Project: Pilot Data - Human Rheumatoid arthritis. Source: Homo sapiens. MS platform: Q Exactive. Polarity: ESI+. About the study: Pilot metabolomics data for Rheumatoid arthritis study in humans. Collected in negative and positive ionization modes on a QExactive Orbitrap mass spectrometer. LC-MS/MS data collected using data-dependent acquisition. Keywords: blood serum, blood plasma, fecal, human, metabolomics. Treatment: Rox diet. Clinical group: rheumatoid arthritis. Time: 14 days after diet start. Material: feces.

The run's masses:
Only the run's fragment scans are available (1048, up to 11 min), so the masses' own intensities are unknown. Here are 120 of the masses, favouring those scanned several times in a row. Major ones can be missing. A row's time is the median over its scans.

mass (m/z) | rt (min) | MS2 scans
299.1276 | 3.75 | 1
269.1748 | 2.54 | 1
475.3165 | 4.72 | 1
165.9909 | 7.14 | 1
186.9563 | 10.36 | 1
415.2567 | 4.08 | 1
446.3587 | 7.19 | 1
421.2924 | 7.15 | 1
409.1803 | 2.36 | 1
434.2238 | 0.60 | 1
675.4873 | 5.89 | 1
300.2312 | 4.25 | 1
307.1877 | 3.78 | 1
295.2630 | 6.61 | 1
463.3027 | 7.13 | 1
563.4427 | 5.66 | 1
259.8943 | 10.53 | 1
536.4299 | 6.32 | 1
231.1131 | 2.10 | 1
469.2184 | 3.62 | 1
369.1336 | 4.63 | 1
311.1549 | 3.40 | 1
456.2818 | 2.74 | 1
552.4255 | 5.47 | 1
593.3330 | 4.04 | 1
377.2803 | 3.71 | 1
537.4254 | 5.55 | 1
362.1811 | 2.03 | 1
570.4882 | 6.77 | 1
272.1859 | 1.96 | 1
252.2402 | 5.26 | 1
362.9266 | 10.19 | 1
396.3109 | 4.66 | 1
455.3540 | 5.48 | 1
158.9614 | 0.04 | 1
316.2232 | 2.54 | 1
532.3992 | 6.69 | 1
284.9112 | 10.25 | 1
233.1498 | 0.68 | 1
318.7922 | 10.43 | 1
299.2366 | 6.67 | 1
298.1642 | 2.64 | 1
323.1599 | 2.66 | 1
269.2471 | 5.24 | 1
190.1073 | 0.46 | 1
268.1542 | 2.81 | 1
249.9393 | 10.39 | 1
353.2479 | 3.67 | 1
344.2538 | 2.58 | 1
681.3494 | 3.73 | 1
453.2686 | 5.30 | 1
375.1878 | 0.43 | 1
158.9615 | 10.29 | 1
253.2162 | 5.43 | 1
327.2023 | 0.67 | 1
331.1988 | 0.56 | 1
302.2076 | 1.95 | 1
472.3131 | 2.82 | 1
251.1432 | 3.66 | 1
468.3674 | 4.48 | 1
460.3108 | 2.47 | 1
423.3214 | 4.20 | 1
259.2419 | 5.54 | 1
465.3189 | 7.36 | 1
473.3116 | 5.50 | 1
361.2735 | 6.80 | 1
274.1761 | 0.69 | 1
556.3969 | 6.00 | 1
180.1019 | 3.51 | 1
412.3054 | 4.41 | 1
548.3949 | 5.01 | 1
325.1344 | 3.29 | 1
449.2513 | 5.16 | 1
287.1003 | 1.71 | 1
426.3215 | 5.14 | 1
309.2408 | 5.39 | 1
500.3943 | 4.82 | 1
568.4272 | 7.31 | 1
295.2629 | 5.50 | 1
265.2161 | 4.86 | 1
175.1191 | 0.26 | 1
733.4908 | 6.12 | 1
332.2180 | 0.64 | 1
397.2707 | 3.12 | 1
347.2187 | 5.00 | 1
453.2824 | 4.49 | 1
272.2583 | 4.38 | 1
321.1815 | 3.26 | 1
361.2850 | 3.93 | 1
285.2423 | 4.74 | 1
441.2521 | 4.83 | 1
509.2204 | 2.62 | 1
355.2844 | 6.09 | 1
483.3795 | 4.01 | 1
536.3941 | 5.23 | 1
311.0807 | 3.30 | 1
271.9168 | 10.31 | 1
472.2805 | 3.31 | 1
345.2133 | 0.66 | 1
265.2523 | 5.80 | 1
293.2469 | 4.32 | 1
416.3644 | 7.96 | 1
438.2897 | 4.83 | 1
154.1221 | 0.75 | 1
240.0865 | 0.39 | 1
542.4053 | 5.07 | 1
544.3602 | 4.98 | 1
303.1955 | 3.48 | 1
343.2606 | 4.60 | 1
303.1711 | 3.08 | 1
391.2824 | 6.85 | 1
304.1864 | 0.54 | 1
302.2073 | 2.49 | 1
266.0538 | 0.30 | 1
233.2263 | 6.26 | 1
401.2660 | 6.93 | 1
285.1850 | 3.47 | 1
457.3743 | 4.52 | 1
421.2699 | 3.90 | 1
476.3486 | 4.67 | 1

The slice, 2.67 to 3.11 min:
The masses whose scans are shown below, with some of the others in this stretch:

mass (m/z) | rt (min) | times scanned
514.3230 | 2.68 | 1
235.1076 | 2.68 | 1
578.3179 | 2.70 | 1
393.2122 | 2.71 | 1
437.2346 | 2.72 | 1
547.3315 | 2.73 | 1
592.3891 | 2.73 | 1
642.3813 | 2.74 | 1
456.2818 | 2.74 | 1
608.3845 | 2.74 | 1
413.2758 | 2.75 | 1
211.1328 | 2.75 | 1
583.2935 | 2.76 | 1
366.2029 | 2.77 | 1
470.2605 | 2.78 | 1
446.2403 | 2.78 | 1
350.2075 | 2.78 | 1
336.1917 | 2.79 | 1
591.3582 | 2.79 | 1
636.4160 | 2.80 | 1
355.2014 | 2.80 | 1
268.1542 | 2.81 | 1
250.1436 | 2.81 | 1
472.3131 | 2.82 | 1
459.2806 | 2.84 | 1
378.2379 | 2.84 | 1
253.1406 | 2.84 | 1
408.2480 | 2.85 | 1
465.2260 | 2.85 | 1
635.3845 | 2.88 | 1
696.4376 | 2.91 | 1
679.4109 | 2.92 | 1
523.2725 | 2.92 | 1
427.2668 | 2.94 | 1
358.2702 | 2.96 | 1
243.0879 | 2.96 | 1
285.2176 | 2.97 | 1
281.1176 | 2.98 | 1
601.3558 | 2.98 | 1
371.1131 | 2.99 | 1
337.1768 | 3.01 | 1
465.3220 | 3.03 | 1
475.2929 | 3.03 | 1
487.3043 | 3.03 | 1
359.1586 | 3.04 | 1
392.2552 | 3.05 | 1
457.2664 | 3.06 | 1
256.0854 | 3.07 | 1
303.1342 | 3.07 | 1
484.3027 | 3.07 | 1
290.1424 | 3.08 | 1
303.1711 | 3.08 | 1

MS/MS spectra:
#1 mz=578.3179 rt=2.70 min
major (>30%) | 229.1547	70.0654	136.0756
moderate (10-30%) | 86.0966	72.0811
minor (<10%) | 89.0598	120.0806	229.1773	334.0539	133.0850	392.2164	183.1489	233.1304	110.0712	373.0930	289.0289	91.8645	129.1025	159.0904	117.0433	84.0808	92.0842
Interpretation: Ion C28H44N5O8+, likely [M+H]+ of C28H43N5O8; structure open. Estimated probability 0.80. Class: Polypeptides.
Peak formulas, by exact mass:
  m/z 70.0654 C4H8N+
  m/z 72.0811 C4H10N+
  m/z 86.0966 C5H12N+
  m/z 110.0712 C5H8N3+
  m/z 120.0806 C8H10N+
  m/z 136.0756 C8H10NO+
  m/z 183.1489 C10H19N2O+
  m/z 229.1547 C11H21N2O3+

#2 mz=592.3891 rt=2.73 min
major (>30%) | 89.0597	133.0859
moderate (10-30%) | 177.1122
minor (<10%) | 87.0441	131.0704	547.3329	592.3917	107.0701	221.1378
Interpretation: Ion C26H58NO13+, likely [M+NH4]+ of C26H54O13; structure open. Estimated probability 0.77. Class: Organooxygen compounds.
Ranked candidates for C26H54O13 [M+NH4]+:
  CCOCCOCCOCCOCCOCCOCCOCCOCCOCCOCCOCCOCCO: 0.43
  OCCOCCOCCOCCOCCOCCCCOCCOCCOCCOCCOCCOCCO: 0.05
  none of these: 0.52
Peak formulas, by exact mass:
  m/z 87.0441 C4H7O2+
  m/z 89.0597 C4H9O2+
  m/z 131.0704 C6H11O3+
  m/z 133.0859 C6H13O3+
  m/z 177.1122 C8H17O4+
  m/z 592.3917 C26H58NO13+ precursor

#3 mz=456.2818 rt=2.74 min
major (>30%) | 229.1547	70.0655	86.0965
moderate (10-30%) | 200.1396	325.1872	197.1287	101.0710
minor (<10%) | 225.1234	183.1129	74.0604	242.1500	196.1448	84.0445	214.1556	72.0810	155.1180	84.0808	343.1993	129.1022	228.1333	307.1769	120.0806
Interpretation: Ion C21H38N5O6+, likely [M+H]+ of C21H37N5O6; structure open. Estimated probability 0.82.
Peak formulas, by exact mass:
  m/z 70.0655 C4H8N+
  m/z 72.0810 C4H10N+
  m/z 74.0604 C3H8NO+
  m/z 84.0445 C4H6NO+
  m/z 84.0808 C5H10N+
  m/z 86.0965 C5H12N+
  m/z 101.0710 C4H9N2O+
  m/z 120.0806 C8H10N+
  m/z 129.1022 C6H13N2O+
  m/z 155.1180 C8H15N2O+
  m/z 183.1129 C9H15N2O2+
  m/z 196.1448 C10H18N3O+
  m/z 197.1287 C10H17N2O2+
  m/z 200.1396 C9H18N3O2+
  m/z 214.1556 C10H20N3O2+
  m/z 225.1234 C11H17N2O3+
  m/z 228.1333 C10H18N3O3+
  m/z 229.1547 C11H21N2O3+
  m/z 242.1500 C11H20N3O3+
  m/z 307.1769 C15H23N4O3+
  m/z 325.1872 C15H25N4O4+

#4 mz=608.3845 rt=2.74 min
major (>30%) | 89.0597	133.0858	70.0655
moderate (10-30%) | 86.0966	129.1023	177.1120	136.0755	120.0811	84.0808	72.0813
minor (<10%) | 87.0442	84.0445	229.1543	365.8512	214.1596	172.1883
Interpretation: Best ion formula, uncertain: C26H58NO14+. Estimated probability 0.78.
Peak formulas, by exact mass:
  m/z 87.0442 C4H7O2+
  m/z 89.0597 C4H9O2+
  m/z 133.0858 C6H13O3+
  m/z 177.1120 C8H17O4+
  m/z 214.1596 C15H20N+

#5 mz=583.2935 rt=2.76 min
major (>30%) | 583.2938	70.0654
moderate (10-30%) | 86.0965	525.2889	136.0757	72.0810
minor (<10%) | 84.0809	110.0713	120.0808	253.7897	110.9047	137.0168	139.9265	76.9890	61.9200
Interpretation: Low-mass fragments fit 136.0757 C8H10NO+, 120.0808 C8H10N+, 110.0713 C5H8N3+, 86.0965 C5H12N+, 84.0809 C5H10N+, 72.0810 C4H10N+, 70.0654 C4H8N+. Possible markers: 136.0757 (tyrosine immonium), 120.0808 (phenylalanine immonium), 110.0713 (histidine immonium). Ranked ion formulas (unconfirmed): C22H43N6O12+, score 0.10.

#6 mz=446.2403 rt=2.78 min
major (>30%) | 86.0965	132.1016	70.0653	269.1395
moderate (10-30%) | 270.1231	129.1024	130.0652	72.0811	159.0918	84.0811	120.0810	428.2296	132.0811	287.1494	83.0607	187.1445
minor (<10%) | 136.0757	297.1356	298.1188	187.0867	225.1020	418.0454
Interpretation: Neutral losses: H2O to 428.2296. Low-mass fragments fit 159.0918 C10H11N2+, 136.0757 C8H10NO+, 132.1016 C6H14NO2+, 132.0811 C9H10N+, 130.0652 C9H8N+, 129.1024 C6H13N2O+, 120.0810 C8H10N+, 86.0965 C5H12N+, 84.0811 C5H10N+, 83.0607 C4H7N2+, 72.0811 C4H10N+, 70.0653 C4H8N+. Possible markers: 159.0918 (tryptophan immonium), 130.0652 (indole methylene), 120.0810 (phenylalanine immonium). Ranked ion formulas (unconfirmed): C22H32N5O5+, score 0.30.

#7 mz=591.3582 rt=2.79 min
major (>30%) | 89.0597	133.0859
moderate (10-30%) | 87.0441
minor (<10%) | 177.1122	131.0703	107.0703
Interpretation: HO-PEG13-OH, C26H54O14, [M+H]+, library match (level 2). SMILES OCCOCCOCCOCCOCCOCCOCCOCCOCCOCCOCCOCCOCCO.
Peak formulas, by exact mass:
  m/z 87.0441 C4H7O2+
  m/z 89.0597 C4H9O2+ from *CCOCCO
  m/z 131.0703 C6H11O3+
  m/z 133.0859 C6H13O3+ from *CCOCCOCCO
  m/z 177.1122 C8H17O4+ from *CCOCCOCCOCCO

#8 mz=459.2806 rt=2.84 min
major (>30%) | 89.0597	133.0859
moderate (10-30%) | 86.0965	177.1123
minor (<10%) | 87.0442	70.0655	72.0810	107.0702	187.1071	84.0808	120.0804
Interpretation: Low-mass fragments fit 133.0859 C6H13O3+, 89.0597 C4H9O2+, 87.0442 C4H7O2+, 86.0965 C5H12N+, 72.0810 C4H10N+, 70.0655 C4H8N+. Possible markers: 133.0859 (polyethylene glycol unit), 89.0597 (polyethylene glycol unit), 86.0965 (leucine or isoleucine immonium). Ranked ion formulas (unconfirmed): C21H39N4O7+, score 0.26.

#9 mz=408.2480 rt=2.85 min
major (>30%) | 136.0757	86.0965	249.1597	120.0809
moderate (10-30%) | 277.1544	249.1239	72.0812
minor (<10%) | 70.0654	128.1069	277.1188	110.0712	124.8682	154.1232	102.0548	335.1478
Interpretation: [M+H]+ of C21H33N3O5; a weak lead is Tyr-Leu-Ile, CCC(C)C(NC(=O)C(CC(C)C)NC(=O)C(N)Cc1ccc(O)cc1)C(=O)O or something close to it. Estimated probability 0.52.
Peak formulas, by exact mass:
  m/z 70.0654 C4H8N+
  m/z 72.0812 C4H10N+
  m/z 86.0965 C5H12N+
  m/z 102.0548 C4H8NO2+
  m/z 110.0712 C5H8N3+
  m/z 120.0809 C8H10N+
  m/z 128.1069 C7H14NO+
  m/z 136.0757 C8H10NO+
  m/z 154.1232 C9H16NO+
  m/z 249.1239 C13H17N2O3+
  m/z 249.1597 C14H21N2O2+
  m/z 277.1188 C14H17N2O4+
  m/z 277.1544 C15H21N2O3+

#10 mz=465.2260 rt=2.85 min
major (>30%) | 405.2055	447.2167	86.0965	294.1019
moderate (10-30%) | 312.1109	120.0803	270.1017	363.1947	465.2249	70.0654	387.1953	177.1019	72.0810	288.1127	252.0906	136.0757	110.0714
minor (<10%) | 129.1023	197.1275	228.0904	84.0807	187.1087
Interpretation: Neutral losses: H2O to 447.2167, C2H4O2 to 405.2055. Low-mass fragments fit 136.0757 C8H10NO+, 129.1023 C6H13N2O+, 120.0803 C8H10N+, 110.0714 C5H8N3+, 86.0965 C5H12N+, 84.0807 C5H10N+, 72.0810 C4H10N+, 70.0654 C4H8N+. Possible markers: 120.0803 (phenylalanine immonium), 86.0965 (leucine or isoleucine immonium), 70.0654 (proline immonium). Ranked ion formulas (unconfirmed): C23H34ClN4O4+, score 0.10.

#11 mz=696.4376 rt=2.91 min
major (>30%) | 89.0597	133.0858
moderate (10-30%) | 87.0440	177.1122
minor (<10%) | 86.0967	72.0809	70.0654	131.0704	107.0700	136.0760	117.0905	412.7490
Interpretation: [M+NH4]+ of C30H62O16, probably HO-PEG15-OH, OCCOCCOCCOCCOCCOCCOCCOCCOCCOCCOCCOCCOCCOCCOCCO. Estimated probability 0.88. Class: Organooxygen compounds.
Ranked candidates for C30H62O16 [M+NH4]+:
  HO-PEG15-OH, OCCOCCOCCOCCOCCOCCOCCOCCOCCOCCOCCOCCOCCOCCOCCO: 0.88
  none of these: 0.12
Peak formulas, by exact mass:
  m/z 87.0440 C4H7O2+
  m/z 89.0597 C4H9O2+ from *CCOCCO
  m/z 133.0858 C6H13O3+ from *CCOCCOCCO
  m/z 177.1122 C8H17O4+ from *CCOCCOCCOCCO

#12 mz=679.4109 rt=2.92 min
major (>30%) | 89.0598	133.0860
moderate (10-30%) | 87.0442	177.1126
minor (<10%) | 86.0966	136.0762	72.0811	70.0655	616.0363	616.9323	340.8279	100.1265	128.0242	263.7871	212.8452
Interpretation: Comes out with scan 11, and together they fit one molecule, C30H62O16, as [M+NH4]+ there and [M+H]+ here. [M+H]+ of C30H62O16, probably HO-PEG15-OH, OCCOCCOCCOCCOCCOCCOCCOCCOCCOCCOCCOCCOCCOCCOCCO. Estimated probability 0.83. Class: Organooxygen compounds.
Ranked candidates for C30H62O16 [M+H]+:
  HO-PEG15-OH, OCCOCCOCCOCCOCCOCCOCCOCCOCCOCCOCCOCCOCCOCCOCCO: 0.83
  none of these: 0.17
Peak formulas, by exact mass:
  m/z 87.0442 C4H7O2+
  m/z 89.0598 C4H9O2+ from *CCOCCO
  m/z 133.0860 C6H13O3+ from *CCOCCOCCO
  m/z 177.1126 C8H17O4+ from *CCOCCOCCOCCO

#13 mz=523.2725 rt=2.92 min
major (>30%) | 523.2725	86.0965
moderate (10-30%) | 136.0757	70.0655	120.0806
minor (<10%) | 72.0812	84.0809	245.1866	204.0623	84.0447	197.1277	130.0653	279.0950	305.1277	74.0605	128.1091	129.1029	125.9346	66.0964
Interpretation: Low-mass fragments fit 136.0757 C8H10NO+, 130.0653 C9H8N+, 120.0806 C8H10N+, 86.0965 C5H12N+, 84.0809 C5H10N+, 84.0447 C4H6NO+, 74.0605 C3H8NO+, 72.0812 C4H10N+, 70.0655 C4H8N+. Possible markers: 136.0757 (tyrosine immonium), 120.0806 (phenylalanine immonium), 86.0965 (leucine or isoleucine immonium).

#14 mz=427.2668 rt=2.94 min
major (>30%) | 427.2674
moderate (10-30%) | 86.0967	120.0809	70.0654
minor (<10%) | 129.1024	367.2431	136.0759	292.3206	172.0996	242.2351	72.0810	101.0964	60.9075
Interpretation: Low-mass fragments fit 136.0759 C8H10NO+, 129.1024 C6H13N2O+, 120.0809 C8H10N+, 101.0964 C6H13O+, 86.0967 C5H12N+, 72.0810 C4H10N+, 70.0654 C4H8N+. Possible markers: 136.0759 (tyrosine immonium), 120.0809 (phenylalanine immonium), 86.0967 (leucine or isoleucine immonium).

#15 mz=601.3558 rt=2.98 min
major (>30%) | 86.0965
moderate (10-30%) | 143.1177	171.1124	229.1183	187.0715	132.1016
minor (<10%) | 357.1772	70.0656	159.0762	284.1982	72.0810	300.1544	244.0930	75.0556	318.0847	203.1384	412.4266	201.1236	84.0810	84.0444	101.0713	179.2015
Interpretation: Ion C27H49N6O9+, likely [M+H]+ of C27H48N6O9; structure open. Estimated probability 0.77.
Peak formulas, by exact mass:
  m/z 70.0656 C4H8N+
  m/z 72.0810 C4H10N+
  m/z 75.0556 C2H7N2O+
  m/z 84.0444 C4H6NO+
  m/z 84.0810 C5H10N+
  m/z 86.0965 C5H12N+
  m/z 132.1016 C6H14NO2+
  m/z 143.1177 C7H15N2O+
  m/z 159.0762 C6H11N2O3+
  m/z 171.1124 C8H15N2O2+
  m/z 187.0715 C7H11N2O4+
  m/z 201.1236 C9H17N2O3+
  m/z 203.1384 C9H19N2O3+
  m/z 229.1183 C10H17N2O4+
  m/z 244.0930 C9H14N3O5+
  m/z 357.1772 C15H25N4O6+

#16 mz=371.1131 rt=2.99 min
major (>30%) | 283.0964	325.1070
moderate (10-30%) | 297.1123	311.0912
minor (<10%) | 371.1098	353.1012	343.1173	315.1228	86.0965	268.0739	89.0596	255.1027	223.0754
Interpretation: Ion C20H19O7+, likely [M+H]+ of C20H18O7; structure open. Estimated probability 0.86.
Peak formulas, by exact mass:
  m/z 283.0964 C17H15O4+ (loss of C3H4O3)
  m/z 297.1123 C18H17O4+ (loss of C2H2O3)
  m/z 311.0912 C18H15O5+ (loss of C2H4O2)
  m/z 315.1228 C18H19O5+ (loss of C2O2)
  m/z 325.1070 C19H17O5+ (loss of CH2O2)
  m/z 343.1173 C19H19O6+ (loss of CO)
  m/z 353.1012 C20H17O6+ (loss of H2O)
  m/z 371.1098 C20H19O7+ precursor

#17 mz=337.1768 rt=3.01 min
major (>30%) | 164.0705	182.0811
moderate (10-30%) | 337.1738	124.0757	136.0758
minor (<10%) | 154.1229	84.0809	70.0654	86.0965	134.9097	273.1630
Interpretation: Low-mass fragments fit 154.1229 C9H16NO+, 136.0758 C8H10NO+, 124.0757 C7H10NO+. Ranked ion formulas (unconfirmed): C17H25N2O5+, score 0.12.

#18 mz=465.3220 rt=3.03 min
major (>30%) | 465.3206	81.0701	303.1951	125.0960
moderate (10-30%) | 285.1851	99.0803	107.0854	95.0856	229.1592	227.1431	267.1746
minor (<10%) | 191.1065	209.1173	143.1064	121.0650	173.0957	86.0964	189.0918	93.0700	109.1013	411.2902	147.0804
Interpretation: Neutral losses: 3 H2O to 411.2902. Low-mass fragments fit 143.1064 C8H15O2+, 125.0960 C8H13O+, 121.0650 C8H9O+, 109.1013 C8H13+, 107.0854 C8H11+, 99.0803 C6H11O+, 95.0856 C7H11+, 93.0700 C7H9+, 86.0964 C5H12N+, 81.0701 C6H9+. Possible markers: 86.0964 (leucine or isoleucine immonium). Ranked ion formulas (unconfirmed): C28H41N4O2+, score 0.19.

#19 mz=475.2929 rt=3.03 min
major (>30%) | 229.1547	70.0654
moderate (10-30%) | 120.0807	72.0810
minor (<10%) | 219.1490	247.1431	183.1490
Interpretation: The ion is C25H39N4O5+. Estimated probability 1.00. Class: Polypeptides.
Peak formulas, by exact mass:
  m/z 70.0654 C4H8N+
  m/z 72.0810 C4H10N+
  m/z 120.0807 C8H10N+
  m/z 219.1490 C13H19N2O+
  m/z 229.1547 C11H21N2O3+

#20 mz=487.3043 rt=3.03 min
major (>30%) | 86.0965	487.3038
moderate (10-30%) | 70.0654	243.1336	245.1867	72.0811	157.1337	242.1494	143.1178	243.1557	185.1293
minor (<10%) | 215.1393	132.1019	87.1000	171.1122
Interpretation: Low-mass fragments fit 157.1337 C8H17N2O+, 143.1178 C7H15N2O+, 132.1019 C6H14NO2+, 86.0965 C5H12N+, 72.0811 C4H10N+, 70.0654 C4H8N+. Possible markers: 86.0965 (leucine or isoleucine immonium), 70.0654 (proline immonium).

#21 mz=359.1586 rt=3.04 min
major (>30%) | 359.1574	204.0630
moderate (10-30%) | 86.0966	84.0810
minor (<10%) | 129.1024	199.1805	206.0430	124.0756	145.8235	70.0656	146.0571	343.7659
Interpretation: Low-mass fragments fit 129.1024 C6H13N2O+, 124.0756 C7H10NO+, 86.0966 C5H12N+, 84.0810 C5H10N+, 70.0656 C4H8N+. Possible markers: 86.0966 (leucine or isoleucine immonium), 84.0810 (lysine or pipecolate immonium).

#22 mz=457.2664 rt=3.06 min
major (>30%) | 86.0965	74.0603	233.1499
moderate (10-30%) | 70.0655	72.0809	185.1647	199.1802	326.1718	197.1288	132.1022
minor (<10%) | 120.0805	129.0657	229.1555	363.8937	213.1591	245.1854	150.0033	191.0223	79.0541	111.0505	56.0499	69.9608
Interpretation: Ion C21H37N4O7+, likely [M+H]+ of C21H36N4O7; structure open. Estimated probability 0.83. Class: Polypeptides.
Peak formulas, by exact mass:
  m/z 56.0499 C3H6N+
  m/z 70.0655 C4H8N+
  m/z 72.0809 C4H10N+
  m/z 74.0603 C3H8NO+
  m/z 79.0541 C6H7+
  m/z 86.0965 C5H12N+
  m/z 120.0805 C8H10N+
  m/z 129.0657 C5H9N2O2+
  m/z 132.1022 C6H14NO2+
  m/z 150.0033 C3H4NO6+
  m/z 185.1647 C10H21N2O+
  m/z 197.1288 C10H17N2O2+
  m/z 199.1802 C11H23N2O+
  m/z 213.1591 C11H21N2O2+
  m/z 229.1555 C11H21N2O3+
  m/z 233.1499 C10H21N2O4+
  m/z 245.1854 C12H25N2O3+
  m/z 326.1718 C15H24N3O5+

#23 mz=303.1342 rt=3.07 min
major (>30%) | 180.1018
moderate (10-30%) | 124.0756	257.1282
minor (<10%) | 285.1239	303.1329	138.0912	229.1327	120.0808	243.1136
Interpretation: Ion C16H19N2O4+, likely [M+H]+ of C16H18N2O4; structure open. Estimated probability 0.91.
Ranked candidates for C16H18N2O4 [M+H]+:
  C=CC1=C(C)C(=CC2=C(C)C(CCC(=O)O)C(=O)N2)NC1=O: 0.17
  none of these: 0.83
Peak formulas, by exact mass:
  m/z 124.0756 C7H10NO+
  m/z 180.1018 C10H14NO2+
  m/z 257.1282 C15H17N2O2+ (loss of CH2O2)
  m/z 285.1239 C16H17N2O3+ (loss of H2O)
  m/z 303.1329 C16H19N2O4+ precursor

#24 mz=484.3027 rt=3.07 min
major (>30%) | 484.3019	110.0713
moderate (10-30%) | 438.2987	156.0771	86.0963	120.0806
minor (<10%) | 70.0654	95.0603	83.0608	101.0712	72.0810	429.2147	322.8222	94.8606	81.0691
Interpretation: Ion C24H42N3O7+, likely [M+H]+ of C24H41N3O7; structure open. Estimated probability 0.78. Class: Carboxylic acids and derivatives.
Ranked candidates for C24H41N3O7 [M+H]+:
  CC(CCCCCCCCCC(=O)NC(Cc1cnc[nH]1)C(=O)O)OC1OC(C)C(O)CC1O (in silico): 0.11
  none of these: 0.89
Peak formulas, by exact mass:
  m/z 70.0654 C4H8N+
  m/z 72.0810 C4H10N+
  m/z 81.0691 C6H9+
  m/z 83.0608 C4H7N2+
  m/z 86.0963 C5H12N+
  m/z 95.0603 C5H7N2+
  m/z 101.0712 C4H9N2O+
  m/z 110.0713 C5H8N3+
  m/z 120.0806 C8H10N+
  m/z 156.0771 C6H10N3O2+
  m/z 484.3019 C24H42N3O7+ precursor

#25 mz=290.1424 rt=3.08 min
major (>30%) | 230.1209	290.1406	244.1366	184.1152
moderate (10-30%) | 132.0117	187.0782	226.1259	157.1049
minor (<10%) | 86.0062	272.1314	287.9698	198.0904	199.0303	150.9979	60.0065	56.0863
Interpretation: Best ion formula, uncertain: C13H24NO4S+. Estimated probability 0.71. Class: Carboxylic acids and derivatives.
Peak formulas, by exact mass:
  m/z 132.0117 C4H6NO2S+
  m/z 157.1049 C9H17S+
  m/z 184.1152 C10H18NS+
  m/z 187.0782 C9H15O2S+
  m/z 226.1259 C12H20NOS+ (loss of CH2O2 + H2O)
  m/z 230.1209 C11H20NO2S+ (loss of C2H4O2)
  m/z 244.1366 C12H22NO2S+ (loss of CH2O2)
  m/z 290.1406 C13H24NO4S+ precursor

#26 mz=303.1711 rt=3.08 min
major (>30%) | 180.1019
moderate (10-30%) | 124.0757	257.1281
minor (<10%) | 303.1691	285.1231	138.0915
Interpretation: Best ion formula, uncertain: C17H23N2O3+. Estimated probability 0.75.
Peak formulas, by exact mass:
  m/z 124.0757 C7H10NO+
  m/z 180.1019 C10H14NO2+
  m/z 257.1281 C15H17N2O2+ (loss of C2H6O)
  m/z 303.1691 C17H23N2O3+ precursor

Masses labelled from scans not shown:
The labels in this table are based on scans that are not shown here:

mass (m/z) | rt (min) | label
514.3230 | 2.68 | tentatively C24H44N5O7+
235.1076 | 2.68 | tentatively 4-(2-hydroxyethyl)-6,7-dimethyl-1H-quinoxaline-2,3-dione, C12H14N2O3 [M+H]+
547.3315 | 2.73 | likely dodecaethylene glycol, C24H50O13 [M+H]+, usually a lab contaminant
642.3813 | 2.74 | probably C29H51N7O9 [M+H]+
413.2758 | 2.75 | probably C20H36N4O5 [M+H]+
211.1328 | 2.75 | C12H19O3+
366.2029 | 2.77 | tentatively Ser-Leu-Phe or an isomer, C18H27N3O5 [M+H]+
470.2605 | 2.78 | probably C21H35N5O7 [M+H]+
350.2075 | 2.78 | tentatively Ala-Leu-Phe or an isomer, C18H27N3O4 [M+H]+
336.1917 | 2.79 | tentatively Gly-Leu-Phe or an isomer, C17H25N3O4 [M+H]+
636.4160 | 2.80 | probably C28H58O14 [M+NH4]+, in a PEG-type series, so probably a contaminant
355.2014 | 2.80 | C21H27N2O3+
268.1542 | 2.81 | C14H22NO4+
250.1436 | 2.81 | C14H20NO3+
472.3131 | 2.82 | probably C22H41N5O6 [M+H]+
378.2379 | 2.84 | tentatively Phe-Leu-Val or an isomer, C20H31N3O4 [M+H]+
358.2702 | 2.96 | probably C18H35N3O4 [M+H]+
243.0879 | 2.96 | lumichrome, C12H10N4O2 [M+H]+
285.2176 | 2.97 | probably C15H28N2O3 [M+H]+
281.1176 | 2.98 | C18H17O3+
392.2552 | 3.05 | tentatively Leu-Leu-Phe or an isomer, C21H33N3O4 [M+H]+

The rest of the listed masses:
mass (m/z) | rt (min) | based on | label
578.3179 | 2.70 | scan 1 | probably C28H43N5O8 [M+H]+
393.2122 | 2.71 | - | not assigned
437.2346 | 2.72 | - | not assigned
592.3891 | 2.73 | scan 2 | probably C26H54O13 [M+NH4]+, in a PEG-type series, so probably a contaminant
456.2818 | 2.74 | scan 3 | probably C21H37N5O6 [M+H]+
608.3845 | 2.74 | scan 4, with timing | probably [M+NH4]+ of the molecule that gives 591.3582 (putatively HO-PEG13-OH), usually a lab contaminant
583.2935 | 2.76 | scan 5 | not assigned
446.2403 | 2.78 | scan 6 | not assigned
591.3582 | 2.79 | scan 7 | putatively HO-PEG13-OH, C26H54O14 [M+H]+, usually a lab contaminant
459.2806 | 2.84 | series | likely an ethoxylated polymer, in a series with steps of C2H4O
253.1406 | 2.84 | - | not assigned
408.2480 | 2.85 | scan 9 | tentatively Tyr-Leu-Ile or an isomer, C21H33N3O5 [M+H]+
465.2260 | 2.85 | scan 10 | not assigned
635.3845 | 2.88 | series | likely an ethoxylated polymer, in a series with steps of C2H4O
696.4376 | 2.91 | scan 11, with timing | probably [M+NH4]+ of the molecule that gives 679.4109 (likely HO-PEG15-OH), usually a lab contaminant
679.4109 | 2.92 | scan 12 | likely HO-PEG15-OH, C30H62O16 [M+H]+, usually a lab contaminant
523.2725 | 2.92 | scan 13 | not assigned
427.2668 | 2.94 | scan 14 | not assigned
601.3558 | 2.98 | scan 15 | probably C27H48N6O9 [M+H]+
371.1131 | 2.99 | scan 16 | probably C20H18O7 [M+H]+
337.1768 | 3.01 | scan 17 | not assigned
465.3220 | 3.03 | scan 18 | not assigned
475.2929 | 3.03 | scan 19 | C25H39N4O5+
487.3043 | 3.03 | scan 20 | not assigned
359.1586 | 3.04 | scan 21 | not assigned
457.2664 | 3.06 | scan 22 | probably C21H36N4O7 [M+H]+
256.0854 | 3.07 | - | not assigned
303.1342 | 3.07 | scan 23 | probably C16H18N2O4 [M+H]+
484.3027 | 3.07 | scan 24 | probably C24H41N3O7 [M+H]+
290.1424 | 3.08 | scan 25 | tentatively C13H24NO4S+
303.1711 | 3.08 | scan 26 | tentatively C17H23N2O3+

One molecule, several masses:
- At 2.79 min, 2 masses probably come from one molecule, putatively HO-PEG13-OH (C26H54O14), usually a lab contaminant: 591.3582 [M+H]+ and 608.3845 [M+NH4]+.
- At 2.92 min, 2 masses probably come from one molecule, likely HO-PEG15-OH (C30H62O16), usually a lab contaminant: 679.4109 [M+H]+ and 696.4376 [M+NH4]+.